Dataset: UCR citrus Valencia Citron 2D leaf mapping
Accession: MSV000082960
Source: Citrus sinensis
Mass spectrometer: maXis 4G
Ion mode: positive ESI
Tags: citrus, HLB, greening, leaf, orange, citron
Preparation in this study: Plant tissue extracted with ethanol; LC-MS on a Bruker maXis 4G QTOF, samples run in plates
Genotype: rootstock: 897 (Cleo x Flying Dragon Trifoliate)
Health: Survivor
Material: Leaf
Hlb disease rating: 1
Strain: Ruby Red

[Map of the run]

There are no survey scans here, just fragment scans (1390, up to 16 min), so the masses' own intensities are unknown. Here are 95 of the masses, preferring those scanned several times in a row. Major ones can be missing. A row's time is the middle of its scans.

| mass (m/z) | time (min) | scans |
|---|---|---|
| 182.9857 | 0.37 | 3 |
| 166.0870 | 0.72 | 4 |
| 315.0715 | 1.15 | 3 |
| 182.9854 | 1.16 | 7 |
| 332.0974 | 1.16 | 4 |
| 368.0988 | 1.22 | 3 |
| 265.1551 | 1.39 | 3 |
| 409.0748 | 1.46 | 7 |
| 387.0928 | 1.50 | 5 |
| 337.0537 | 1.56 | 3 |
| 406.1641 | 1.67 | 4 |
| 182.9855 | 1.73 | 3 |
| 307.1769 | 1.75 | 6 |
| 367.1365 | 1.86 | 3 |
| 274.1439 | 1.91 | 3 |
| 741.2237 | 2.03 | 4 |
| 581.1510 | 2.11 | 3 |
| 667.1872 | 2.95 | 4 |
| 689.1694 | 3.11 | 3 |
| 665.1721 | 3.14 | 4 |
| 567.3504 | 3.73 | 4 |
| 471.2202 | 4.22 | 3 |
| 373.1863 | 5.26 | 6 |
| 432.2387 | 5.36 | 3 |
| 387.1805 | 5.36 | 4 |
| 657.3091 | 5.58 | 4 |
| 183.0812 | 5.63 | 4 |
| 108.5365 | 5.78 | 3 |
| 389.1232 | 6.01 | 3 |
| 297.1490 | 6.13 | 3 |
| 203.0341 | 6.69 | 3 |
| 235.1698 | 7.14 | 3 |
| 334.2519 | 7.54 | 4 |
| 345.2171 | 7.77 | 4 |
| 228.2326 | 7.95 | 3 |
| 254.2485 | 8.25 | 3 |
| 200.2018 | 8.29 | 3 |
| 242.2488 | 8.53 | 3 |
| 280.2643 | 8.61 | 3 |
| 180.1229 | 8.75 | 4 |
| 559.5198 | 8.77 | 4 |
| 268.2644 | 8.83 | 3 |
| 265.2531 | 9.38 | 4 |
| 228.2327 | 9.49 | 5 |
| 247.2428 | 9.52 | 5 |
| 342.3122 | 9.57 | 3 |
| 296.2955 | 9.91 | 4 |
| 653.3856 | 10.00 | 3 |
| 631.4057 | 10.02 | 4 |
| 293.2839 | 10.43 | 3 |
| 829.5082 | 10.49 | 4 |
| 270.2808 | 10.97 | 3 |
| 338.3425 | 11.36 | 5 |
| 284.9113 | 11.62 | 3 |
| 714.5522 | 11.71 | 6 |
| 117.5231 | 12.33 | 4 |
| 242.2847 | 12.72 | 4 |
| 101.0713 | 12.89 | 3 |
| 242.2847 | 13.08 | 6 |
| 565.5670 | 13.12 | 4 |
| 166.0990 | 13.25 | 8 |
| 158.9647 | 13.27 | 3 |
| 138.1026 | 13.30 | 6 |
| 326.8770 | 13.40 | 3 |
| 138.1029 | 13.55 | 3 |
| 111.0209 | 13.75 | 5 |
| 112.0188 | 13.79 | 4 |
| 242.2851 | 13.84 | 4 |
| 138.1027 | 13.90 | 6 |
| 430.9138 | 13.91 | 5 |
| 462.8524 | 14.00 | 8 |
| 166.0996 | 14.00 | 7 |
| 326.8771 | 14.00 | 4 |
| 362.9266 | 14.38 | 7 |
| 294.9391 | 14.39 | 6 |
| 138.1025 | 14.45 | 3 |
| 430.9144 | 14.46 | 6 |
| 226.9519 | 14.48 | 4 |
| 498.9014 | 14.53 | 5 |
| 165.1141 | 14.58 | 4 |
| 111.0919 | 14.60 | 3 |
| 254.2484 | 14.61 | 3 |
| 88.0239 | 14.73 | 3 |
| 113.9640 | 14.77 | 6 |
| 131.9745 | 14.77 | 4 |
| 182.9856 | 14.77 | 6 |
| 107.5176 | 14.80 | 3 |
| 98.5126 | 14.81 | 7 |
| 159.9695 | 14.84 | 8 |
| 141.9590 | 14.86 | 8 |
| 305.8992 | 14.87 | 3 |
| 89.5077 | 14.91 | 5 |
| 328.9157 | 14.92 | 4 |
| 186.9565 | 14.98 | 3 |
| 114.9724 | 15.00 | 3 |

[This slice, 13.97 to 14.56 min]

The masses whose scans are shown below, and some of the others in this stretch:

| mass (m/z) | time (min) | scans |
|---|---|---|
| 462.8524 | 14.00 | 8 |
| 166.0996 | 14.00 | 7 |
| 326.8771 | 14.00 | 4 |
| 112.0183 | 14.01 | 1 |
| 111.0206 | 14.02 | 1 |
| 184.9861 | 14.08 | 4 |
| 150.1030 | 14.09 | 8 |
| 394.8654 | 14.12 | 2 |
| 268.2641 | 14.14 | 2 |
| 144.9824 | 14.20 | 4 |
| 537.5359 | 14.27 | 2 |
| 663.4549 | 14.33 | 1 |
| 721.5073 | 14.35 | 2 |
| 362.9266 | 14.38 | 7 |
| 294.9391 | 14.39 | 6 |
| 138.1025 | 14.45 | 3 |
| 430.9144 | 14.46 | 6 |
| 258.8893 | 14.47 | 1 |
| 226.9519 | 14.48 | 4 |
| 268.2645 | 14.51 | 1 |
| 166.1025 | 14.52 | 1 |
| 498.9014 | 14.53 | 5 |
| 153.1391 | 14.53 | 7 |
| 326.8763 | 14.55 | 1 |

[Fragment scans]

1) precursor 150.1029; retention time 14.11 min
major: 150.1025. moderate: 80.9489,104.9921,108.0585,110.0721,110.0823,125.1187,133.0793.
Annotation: The ion is C8H12N3+. This scan alone may not settle the call.

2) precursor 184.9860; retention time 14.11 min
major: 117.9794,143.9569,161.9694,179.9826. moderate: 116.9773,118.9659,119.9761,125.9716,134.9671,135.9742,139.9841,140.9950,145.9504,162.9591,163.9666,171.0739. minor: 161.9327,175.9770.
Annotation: Likely inorganic or metal-containing ion.

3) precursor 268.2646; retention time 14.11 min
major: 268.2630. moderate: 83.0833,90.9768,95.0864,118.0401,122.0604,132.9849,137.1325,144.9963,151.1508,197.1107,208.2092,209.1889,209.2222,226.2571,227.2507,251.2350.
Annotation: The ion is C17H34NO+. This scan alone may not settle the call.

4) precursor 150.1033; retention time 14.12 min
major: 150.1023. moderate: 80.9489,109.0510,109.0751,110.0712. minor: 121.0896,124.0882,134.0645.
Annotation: Tentative composition C8H12N3+.

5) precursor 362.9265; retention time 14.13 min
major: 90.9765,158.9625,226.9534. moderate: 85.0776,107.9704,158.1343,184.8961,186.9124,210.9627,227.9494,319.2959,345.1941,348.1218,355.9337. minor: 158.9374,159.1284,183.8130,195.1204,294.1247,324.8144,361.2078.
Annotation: Likely salt cluster ion.

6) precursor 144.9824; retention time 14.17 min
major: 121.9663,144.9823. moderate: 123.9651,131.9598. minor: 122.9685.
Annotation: Likely inorganic or metal-containing ion.

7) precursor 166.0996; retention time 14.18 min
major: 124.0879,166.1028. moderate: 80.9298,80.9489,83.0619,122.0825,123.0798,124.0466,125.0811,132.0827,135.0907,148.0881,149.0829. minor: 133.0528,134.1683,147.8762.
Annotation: Losses from the precursor: H2O to 148.0881, C2H2O to 124.0879.

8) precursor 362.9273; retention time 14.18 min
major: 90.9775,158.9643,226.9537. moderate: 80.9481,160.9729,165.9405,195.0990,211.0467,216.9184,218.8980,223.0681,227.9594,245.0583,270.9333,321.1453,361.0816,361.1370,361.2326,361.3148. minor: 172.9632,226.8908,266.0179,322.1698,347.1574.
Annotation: Likely salt cluster ion.

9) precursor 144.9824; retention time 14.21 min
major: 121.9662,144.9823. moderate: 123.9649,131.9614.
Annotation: Likely inorganic or metal-containing ion.

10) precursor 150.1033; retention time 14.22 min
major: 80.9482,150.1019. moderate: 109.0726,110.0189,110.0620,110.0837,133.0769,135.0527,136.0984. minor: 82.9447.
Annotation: The ion is C8H12N3+. This scan alone may not settle the call.

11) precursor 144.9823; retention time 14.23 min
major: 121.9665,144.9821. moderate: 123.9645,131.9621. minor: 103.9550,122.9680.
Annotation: Likely inorganic or metal-containing ion.

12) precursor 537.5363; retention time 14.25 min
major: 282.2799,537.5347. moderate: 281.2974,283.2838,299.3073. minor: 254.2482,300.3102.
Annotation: [M+H]+ of C34H68N2O2; a weak lead is N-[2-(hexadecanoylamino)ethyl]hexadecanamide, CCCCCCCCCCCCCCCC(=O)NCCNC(=O)CCCCCCCCCCCCCCC or something close to it. Likely class: Fatty Acyls.
Fragment ions:
- m/z 281.2974 C18H37N2+
- m/z 282.2799 C18H36NO+
- m/z 299.3073 C18H39N2O+
- m/z 537.5347 C34H69N2O2+ (precursor)

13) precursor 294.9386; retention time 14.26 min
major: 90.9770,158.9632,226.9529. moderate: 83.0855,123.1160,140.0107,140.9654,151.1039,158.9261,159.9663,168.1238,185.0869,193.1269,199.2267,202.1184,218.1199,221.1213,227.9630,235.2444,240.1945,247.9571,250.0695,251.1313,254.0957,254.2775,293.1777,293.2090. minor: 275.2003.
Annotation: Likely salt cluster ion.

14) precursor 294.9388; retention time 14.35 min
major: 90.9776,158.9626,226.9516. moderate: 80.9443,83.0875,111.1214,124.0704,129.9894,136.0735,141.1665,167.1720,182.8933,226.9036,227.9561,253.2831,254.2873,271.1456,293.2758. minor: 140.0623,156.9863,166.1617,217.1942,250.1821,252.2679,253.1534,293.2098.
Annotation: Likely salt cluster ion.

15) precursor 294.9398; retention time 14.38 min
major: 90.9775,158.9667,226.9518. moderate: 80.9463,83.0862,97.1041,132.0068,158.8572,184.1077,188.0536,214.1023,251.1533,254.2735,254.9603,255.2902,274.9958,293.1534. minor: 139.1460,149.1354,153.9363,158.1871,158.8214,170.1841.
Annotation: Likely salt cluster ion.

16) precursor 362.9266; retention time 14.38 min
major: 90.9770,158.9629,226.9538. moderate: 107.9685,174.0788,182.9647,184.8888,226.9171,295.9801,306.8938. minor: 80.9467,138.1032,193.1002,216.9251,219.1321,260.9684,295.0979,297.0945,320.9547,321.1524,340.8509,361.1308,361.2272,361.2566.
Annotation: Likely salt cluster ion.

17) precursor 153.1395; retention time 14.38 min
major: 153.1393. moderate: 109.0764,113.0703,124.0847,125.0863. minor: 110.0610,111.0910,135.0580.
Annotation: Tentative composition C9H17N2+. This scan alone may not settle the call.

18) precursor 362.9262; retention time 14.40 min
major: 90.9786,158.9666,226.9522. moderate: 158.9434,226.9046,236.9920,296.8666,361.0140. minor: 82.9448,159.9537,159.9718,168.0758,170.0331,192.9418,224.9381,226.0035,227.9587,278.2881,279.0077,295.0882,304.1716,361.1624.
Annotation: Likely salt cluster ion.

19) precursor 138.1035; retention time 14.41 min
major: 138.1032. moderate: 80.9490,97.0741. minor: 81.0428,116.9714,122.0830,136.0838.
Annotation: The ion is C7H12N3+. This scan alone may not settle the call.

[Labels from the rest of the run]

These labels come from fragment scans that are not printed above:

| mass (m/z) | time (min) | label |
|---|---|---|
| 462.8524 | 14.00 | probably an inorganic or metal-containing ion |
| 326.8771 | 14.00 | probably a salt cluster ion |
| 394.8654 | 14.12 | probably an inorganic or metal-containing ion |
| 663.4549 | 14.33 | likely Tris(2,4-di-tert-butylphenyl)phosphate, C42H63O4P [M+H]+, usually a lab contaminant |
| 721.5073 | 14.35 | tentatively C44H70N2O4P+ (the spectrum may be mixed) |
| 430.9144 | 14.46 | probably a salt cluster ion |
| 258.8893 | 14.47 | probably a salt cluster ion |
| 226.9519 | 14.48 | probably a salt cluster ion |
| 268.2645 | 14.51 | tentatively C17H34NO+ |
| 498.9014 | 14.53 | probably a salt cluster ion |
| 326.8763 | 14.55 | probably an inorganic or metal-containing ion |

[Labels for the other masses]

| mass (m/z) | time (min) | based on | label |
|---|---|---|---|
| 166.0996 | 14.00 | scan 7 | unknown |
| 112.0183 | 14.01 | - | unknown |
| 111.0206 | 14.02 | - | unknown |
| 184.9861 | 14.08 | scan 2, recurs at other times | probably an inorganic or metal-containing ion (perhaps background, or a peak's tail) |
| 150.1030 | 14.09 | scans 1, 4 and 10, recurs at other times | probably C8H12N3+ (perhaps background, or a peak's tail) |
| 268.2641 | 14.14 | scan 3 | probably C17H34NO+ |
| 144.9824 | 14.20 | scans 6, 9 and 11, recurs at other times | probably an inorganic or metal-containing ion (perhaps background, or a peak's tail) |
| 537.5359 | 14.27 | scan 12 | tentatively N-[2-(hexadecanoylamino)ethyl]hexadecanamide or an isomer, C34H68N2O2 [M+H]+, usually a lab contaminant |
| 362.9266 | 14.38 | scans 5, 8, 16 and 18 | probably a salt cluster ion |
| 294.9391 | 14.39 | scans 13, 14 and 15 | probably a salt cluster ion |
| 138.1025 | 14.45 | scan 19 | probably C7H12N3+ |
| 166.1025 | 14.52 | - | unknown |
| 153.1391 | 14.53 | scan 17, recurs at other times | tentatively C9H17N2+ (perhaps background, or a peak's tail) |